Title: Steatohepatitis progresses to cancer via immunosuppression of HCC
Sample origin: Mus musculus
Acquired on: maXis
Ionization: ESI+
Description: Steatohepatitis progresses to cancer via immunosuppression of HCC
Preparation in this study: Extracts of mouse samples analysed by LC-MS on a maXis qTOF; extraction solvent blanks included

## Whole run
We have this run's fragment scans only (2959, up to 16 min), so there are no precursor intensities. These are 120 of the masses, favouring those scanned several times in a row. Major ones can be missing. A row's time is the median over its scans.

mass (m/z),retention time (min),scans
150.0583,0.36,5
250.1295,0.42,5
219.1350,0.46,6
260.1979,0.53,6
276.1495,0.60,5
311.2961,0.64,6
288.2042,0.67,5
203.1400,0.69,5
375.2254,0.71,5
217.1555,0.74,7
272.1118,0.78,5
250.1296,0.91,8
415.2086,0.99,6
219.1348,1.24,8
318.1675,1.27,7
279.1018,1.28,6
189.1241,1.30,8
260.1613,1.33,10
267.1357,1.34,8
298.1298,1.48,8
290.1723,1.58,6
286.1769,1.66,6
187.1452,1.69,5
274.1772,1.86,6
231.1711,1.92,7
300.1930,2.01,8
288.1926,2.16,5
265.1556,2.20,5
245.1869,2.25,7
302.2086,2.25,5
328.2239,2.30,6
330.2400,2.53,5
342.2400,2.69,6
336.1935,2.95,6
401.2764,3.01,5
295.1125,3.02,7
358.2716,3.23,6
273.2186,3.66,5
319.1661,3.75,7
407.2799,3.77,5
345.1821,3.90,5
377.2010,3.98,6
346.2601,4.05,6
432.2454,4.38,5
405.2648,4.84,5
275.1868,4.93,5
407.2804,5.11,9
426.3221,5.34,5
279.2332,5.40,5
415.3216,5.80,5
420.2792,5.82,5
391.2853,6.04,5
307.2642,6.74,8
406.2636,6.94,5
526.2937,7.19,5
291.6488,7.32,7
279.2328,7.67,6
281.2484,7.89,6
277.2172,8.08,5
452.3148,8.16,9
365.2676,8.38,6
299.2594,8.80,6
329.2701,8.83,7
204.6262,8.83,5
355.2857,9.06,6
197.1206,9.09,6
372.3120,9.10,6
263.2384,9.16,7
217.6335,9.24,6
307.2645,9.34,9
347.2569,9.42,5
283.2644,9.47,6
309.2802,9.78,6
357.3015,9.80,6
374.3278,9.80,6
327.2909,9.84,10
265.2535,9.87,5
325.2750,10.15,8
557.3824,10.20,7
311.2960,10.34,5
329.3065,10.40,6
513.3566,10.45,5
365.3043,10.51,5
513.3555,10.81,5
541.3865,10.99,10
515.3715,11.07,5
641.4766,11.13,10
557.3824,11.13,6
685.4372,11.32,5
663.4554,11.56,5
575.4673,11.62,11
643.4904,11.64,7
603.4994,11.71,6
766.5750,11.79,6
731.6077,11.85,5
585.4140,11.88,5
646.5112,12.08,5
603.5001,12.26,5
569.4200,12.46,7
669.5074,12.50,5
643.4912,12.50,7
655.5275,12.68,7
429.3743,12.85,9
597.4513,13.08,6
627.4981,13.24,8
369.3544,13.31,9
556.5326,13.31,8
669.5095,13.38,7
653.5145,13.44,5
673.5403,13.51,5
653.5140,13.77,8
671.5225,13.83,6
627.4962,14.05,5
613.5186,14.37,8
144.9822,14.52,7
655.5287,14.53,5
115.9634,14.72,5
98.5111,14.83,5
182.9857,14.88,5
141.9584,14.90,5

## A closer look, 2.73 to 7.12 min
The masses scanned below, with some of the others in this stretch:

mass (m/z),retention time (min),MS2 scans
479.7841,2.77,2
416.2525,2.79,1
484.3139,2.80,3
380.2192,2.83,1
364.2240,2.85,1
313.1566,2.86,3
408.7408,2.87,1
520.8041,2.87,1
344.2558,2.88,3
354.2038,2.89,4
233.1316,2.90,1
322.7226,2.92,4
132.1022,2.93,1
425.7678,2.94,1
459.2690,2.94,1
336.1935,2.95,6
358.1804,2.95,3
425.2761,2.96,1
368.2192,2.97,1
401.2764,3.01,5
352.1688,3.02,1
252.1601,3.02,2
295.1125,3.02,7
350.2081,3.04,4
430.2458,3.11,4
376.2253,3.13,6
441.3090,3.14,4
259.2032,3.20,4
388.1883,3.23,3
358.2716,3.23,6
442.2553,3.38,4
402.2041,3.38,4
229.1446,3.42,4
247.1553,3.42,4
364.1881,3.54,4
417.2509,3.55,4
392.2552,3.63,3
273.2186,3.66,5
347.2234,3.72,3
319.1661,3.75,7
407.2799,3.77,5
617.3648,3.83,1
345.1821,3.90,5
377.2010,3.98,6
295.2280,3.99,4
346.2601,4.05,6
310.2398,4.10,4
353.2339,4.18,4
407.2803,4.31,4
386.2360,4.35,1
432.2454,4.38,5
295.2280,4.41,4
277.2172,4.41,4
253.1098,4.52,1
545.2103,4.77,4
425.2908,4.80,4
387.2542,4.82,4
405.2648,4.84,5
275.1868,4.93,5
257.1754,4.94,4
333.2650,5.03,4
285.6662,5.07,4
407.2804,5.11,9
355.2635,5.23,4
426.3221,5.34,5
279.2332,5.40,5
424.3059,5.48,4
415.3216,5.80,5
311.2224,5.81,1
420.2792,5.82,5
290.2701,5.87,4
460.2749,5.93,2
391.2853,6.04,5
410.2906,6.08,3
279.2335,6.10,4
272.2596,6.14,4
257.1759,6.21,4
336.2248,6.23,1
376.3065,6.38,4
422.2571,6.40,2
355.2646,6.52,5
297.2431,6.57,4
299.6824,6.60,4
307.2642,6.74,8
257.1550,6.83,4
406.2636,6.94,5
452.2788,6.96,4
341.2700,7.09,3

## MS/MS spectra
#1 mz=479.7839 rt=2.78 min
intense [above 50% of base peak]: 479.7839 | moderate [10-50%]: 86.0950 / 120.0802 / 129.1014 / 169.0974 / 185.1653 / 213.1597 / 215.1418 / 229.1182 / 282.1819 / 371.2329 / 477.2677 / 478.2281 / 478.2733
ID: By mass alone: 120.0802 C8H10N+. Possible markers: 120.0802 (phenylalanine immonium).

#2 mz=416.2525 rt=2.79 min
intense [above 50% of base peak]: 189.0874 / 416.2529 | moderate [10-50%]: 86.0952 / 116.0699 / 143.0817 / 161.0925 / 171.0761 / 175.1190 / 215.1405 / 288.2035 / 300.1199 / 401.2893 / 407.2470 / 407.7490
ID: By mass alone: 171.0761 C7H11N2O3+, 116.0699 C5H10NO2+.

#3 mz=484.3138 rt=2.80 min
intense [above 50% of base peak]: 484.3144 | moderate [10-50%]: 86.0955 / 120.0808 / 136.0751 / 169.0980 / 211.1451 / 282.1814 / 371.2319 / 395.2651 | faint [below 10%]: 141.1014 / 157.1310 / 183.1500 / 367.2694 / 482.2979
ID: C23H42N5O6+; most likely C23H41N5O6 as [M+H]+. No structure assigned. Confidence 0.91. Likely class: Polypeptides.
Peak assignments: 484.3144 C23H42N5O6+ precursor | 395.2651 C20H35N4O4+ loss of C3H7NO2 | 371.2319 C22H31N2O3+ | 367.2694 C19H35N4O3+ | 282.1814 C14H24N3O3+ | 141.1014 C7H13N2O+ | 136.0751 C8H10NO+ | 120.0808 C8H10N+ | 86.0955 C5H12N+

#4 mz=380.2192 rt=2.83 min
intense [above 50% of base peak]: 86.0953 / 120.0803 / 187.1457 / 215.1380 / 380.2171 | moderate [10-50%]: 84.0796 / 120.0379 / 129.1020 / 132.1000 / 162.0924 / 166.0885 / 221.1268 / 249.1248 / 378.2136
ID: C19H30N3O5+; most likely C19H29N3O5 as [M+H]+. No structure assigned.

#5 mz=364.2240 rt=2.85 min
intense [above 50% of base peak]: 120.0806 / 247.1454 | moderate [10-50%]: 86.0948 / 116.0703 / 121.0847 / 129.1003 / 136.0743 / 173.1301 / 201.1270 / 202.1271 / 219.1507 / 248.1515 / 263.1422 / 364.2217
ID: C19H30N3O4+; most likely C19H29N3O4 as [M+H]+. No structure assigned.

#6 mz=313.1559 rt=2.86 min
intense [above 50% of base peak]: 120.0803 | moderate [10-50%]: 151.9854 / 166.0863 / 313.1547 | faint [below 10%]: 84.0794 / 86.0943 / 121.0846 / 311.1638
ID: [M+H]+ of C18H20N2O3; a weak lead is Phe-Phe, NC(Cc1ccccc1)C(=O)NC(Cc1ccccc1)C(=O)O or something close to it. Confidence 0.52. Likely class: Carboxylic acids and derivatives. A better scan would help confirm this.
Peak assignments: 313.1547 C18H21N2O3+ precursor | 166.0863 C9H12NO2+ | 120.0803 C8H10N+

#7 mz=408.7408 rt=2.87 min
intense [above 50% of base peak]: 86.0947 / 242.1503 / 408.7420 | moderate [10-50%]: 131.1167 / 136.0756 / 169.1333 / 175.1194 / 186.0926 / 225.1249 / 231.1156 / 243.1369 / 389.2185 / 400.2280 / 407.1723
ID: By mass alone: 169.1333 C9H17N2O+, 136.0756 C8H10NO+. Possible markers: 136.0756 (tyrosine immonium).

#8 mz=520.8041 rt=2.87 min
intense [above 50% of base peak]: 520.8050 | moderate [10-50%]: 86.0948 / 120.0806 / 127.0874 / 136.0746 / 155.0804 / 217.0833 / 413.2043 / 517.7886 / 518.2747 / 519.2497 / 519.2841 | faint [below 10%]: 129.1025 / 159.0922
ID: By mass alone: 129.1025 C6H13N2O+, 120.0806 C8H10N+. Possible markers: 120.0806 (phenylalanine immonium).

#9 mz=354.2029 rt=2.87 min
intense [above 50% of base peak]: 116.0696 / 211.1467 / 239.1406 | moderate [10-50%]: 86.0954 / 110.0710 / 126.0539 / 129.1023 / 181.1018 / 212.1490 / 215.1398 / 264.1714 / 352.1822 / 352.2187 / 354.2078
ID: C17H28N3O5+; most likely C17H27N3O5 as [M+H]+. No structure assigned. A better scan would help confirm this. Confidence 0.76.
Peak assignments: 239.1406 C15H17N3+• | 211.1467 C16H19+ | 181.1018 C14H13+ | 129.1023 C6H13N2O+ | 126.0539 C6H8NO2+ | 116.0696 C5H10NO2+ | 110.0710 C5H8N3+ | 86.0954 C5H12N+

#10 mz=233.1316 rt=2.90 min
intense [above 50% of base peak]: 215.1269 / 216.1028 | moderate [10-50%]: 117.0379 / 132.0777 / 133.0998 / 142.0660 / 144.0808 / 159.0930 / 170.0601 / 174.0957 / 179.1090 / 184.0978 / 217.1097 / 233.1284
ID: Neutral losses: NH3 to 216.1028.

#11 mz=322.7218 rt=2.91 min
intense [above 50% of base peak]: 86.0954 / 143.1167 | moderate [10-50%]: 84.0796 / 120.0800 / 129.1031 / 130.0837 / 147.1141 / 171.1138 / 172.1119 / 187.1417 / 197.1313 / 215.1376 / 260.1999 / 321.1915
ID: By mass alone: 120.0800 C8H10N+.

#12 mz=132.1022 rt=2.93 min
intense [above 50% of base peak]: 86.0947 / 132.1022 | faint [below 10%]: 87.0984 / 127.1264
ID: The ion is C6H14NO2+.

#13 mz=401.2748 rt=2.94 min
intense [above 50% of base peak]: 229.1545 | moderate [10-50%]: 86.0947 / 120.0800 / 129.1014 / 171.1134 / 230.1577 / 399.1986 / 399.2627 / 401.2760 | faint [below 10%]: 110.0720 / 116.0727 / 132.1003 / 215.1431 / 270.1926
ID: By mass alone: 120.0800 C8H10N+. Possible markers: 120.0800 (phenylalanine immonium).

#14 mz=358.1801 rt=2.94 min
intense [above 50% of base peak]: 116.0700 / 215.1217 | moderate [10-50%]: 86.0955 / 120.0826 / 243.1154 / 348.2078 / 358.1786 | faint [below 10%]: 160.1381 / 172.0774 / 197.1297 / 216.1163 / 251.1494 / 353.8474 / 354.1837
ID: Ion formula probably C16H28N3O4S+. Confidence 0.59. Likely class: Carboxylic acids and derivatives.
Peak assignments: 358.1786 C16H28N3O4S+ precursor | 243.1154 C11H19N2O2S+ | 216.1163 C9H18N3OS+ | 215.1217 C10H19N2OS+ | 116.0700 C5H10NO2+ | 86.0955 C5H12N+

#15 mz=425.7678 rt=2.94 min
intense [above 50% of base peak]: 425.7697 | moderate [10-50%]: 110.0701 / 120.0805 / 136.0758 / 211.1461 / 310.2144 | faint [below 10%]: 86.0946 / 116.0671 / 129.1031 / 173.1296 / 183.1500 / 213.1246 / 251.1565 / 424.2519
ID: By mass alone: 136.0758 C8H10NO+, 120.0805 C8H10N+. Possible markers: 136.0758 (tyrosine immonium), 120.0805 (phenylalanine immonium).

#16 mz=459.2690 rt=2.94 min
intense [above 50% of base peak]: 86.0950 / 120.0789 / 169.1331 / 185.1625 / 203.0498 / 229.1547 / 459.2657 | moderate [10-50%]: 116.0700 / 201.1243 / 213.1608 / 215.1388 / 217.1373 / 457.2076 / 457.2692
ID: By mass alone: 116.0700 C5H10NO2+.

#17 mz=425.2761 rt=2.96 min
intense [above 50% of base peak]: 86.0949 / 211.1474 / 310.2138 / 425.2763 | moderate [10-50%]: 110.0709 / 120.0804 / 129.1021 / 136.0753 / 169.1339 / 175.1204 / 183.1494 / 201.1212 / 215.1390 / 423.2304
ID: Ion formula probably C21H37N4O5+. A better scan would help confirm this. Confidence 0.70.
Peak assignments: 425.2763 C21H37N4O5+ precursor | 215.1390 C10H19N2O3+ | 211.1474 C16H19+ | 183.1494 C10H19N2O+ | 169.1339 C9H17N2O+ | 136.0753 C8H10NO+ | 129.1021 C6H13N2O+ | 120.0804 C8H10N+ | 110.0709 C5H8N3+

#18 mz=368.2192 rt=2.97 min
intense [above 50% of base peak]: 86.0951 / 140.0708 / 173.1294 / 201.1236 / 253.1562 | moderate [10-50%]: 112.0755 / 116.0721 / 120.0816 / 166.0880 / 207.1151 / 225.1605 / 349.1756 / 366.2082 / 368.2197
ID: Ion formula probably C18H30N3O5+. A better scan would help confirm this.

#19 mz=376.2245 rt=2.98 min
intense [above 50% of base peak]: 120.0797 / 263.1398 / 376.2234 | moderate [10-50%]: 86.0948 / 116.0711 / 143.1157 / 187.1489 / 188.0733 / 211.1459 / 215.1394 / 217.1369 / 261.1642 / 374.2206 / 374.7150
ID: Ion formula probably C20H30N3O4+.

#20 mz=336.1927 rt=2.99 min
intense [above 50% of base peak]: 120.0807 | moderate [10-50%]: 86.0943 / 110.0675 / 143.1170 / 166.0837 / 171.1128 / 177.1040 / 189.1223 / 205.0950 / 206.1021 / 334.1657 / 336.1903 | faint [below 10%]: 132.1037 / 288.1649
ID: C17H26N3O4+; most likely C17H25N3O4 as [M+H]+. No structure assigned.

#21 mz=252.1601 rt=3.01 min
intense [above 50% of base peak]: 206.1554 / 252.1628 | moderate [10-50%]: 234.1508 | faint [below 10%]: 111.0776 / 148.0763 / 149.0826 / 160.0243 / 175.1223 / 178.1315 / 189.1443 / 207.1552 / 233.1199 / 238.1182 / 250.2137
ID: Unassigned.

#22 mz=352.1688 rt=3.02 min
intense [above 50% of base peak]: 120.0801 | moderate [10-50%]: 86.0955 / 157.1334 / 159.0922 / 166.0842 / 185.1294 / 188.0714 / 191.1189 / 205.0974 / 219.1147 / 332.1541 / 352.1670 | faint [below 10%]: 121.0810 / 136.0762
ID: By mass alone: 157.1334 C8H17N2O+, 136.0762 C8H10NO+, 120.0801 C8H10N+, 86.0955 C5H12N+. Possible markers: 120.0801 (phenylalanine immonium), 86.0955 (leucine or isoleucine immonium).

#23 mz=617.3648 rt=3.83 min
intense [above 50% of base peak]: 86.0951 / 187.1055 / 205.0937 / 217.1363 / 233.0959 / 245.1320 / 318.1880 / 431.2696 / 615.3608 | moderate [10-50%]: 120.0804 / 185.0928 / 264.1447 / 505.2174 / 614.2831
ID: C31H49N6O7+; most likely C31H48N6O7 as [M+H]+. No structure assigned. Confidence 0.83. Likely class: Polypeptides. A better scan would help confirm this.
Peak assignments: 431.2696 C28H35N2O2+ | 245.1320 C19H17+ | 233.0959 C17H13O+ | 120.0804 C8H10N+

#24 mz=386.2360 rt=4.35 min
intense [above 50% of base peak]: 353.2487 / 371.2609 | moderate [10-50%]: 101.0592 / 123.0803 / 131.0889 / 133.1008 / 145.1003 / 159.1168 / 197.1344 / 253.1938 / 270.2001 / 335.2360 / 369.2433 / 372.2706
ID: By mass alone: 159.1168 C12H15+, 145.1003 C11H13+, 133.1008 C10H13+, 123.0803 C8H11O+.

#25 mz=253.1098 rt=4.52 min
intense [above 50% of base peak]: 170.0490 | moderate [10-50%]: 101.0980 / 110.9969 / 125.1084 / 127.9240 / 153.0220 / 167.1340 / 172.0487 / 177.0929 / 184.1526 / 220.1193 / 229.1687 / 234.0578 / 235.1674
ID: Not annotated.

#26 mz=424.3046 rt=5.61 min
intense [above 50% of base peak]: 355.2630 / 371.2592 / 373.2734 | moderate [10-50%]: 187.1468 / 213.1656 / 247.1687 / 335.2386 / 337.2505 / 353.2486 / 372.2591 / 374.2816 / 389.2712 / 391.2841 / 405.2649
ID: Ion formula probably C24H42NO5+. A better scan would help confirm this.

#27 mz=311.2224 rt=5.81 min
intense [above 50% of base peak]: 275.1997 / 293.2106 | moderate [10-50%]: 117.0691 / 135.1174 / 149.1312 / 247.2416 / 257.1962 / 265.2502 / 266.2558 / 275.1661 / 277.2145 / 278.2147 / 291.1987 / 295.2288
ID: Neutral losses: H2O to 293.2106, 2 H2O to 275.1997.

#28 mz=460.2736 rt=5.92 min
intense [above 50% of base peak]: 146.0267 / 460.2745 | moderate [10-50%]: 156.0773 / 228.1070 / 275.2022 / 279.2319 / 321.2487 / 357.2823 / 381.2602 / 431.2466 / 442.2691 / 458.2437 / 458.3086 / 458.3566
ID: Not annotated.

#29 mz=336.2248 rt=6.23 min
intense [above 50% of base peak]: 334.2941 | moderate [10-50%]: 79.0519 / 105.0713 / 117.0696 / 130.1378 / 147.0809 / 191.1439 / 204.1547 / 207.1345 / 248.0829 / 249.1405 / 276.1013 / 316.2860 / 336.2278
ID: By mass alone: 117.0696 C9H9+.

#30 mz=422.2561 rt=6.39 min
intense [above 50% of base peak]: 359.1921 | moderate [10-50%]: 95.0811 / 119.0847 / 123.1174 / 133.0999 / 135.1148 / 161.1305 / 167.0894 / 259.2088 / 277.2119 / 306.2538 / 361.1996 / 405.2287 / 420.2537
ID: Neutral losses: NH3 to 405.2287. By mass alone: 123.1174 C9H15+, 119.0847 C9H11+.

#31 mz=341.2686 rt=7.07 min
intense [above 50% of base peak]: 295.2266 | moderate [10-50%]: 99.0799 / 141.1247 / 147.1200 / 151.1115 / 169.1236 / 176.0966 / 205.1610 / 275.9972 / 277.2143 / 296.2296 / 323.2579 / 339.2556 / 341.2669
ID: Ion formula probably C20H37O4+.

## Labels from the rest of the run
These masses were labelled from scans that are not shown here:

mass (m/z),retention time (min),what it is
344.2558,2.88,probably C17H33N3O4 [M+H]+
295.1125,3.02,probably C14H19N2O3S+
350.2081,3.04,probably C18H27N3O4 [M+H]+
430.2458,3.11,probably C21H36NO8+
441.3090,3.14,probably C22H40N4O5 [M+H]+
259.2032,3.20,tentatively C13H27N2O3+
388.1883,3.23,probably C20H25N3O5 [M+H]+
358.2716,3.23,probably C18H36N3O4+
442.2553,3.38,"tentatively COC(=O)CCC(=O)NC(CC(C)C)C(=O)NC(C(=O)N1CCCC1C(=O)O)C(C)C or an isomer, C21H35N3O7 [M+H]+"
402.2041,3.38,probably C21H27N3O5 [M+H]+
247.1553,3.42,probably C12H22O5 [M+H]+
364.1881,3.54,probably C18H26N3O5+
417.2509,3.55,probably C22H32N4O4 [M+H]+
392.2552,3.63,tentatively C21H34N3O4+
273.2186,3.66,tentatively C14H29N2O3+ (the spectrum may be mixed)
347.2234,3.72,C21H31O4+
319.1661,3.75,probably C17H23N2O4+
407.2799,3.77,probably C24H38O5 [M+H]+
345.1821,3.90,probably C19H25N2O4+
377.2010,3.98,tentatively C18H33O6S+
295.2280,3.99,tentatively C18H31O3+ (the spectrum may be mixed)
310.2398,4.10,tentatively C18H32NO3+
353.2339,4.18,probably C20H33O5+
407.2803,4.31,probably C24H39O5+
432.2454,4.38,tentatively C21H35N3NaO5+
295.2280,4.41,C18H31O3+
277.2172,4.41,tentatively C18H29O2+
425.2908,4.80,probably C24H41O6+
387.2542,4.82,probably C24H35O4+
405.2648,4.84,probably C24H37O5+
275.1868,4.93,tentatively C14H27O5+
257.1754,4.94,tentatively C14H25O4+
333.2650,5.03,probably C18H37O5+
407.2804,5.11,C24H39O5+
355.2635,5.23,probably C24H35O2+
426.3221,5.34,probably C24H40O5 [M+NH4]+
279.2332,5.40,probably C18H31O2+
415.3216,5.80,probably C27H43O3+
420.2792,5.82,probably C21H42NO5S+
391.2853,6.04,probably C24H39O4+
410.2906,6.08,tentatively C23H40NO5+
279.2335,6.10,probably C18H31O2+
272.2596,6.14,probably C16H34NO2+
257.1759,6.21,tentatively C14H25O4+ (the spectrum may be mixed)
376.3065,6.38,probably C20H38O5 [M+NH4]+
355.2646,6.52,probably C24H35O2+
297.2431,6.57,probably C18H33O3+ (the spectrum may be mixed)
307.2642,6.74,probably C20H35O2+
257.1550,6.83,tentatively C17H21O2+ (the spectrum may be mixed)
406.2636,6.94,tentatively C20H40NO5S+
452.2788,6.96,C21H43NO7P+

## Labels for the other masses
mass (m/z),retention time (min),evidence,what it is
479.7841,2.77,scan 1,unknown
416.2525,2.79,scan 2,unknown
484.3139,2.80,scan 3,probably C23H41N5O6 [M+H]+
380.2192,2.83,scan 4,probably C19H29N3O5 [M+H]+
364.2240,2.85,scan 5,probably C19H29N3O4 [M+H]+
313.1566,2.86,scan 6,"tentatively Phe-Phe or an isomer, C18H20N2O3 [M+H]+"
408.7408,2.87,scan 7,unknown
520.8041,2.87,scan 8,unknown
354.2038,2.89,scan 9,probably C17H27N3O5 [M+H]+
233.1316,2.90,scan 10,unknown
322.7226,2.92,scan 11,unknown
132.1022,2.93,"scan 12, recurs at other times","probably C6H14NO2+ (perhaps background, or a peak's tail)"
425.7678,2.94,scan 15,unknown
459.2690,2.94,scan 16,unknown
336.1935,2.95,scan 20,probably C17H25N3O4 [M+H]+
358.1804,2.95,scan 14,tentatively C16H28N3O4S+
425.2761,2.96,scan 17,tentatively C21H37N4O5+
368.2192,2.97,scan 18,tentatively C18H30N3O5+
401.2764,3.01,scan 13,unknown
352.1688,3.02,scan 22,unknown
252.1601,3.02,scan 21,unknown
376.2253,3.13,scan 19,tentatively C20H30N3O4+
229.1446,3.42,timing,probably [M+H-H2O]+ of the molecule that gives 247.1553 (C12H22O5)
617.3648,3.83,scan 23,probably C31H48N6O7 [M+H]+
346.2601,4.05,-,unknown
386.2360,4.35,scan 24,unknown
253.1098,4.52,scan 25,unknown
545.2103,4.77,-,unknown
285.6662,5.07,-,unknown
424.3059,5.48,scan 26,tentatively C24H42NO5+
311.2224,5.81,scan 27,unknown
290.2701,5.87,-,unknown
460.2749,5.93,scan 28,unknown
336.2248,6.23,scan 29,unknown
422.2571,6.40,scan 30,unknown
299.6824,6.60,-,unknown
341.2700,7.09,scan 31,tentatively C20H37O4+

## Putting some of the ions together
- At 3.42 min, 2 masses probably come from one molecule, C12H22O5: 247.1553 [M+H]+ and 229.1446 [M+H-H2O]+.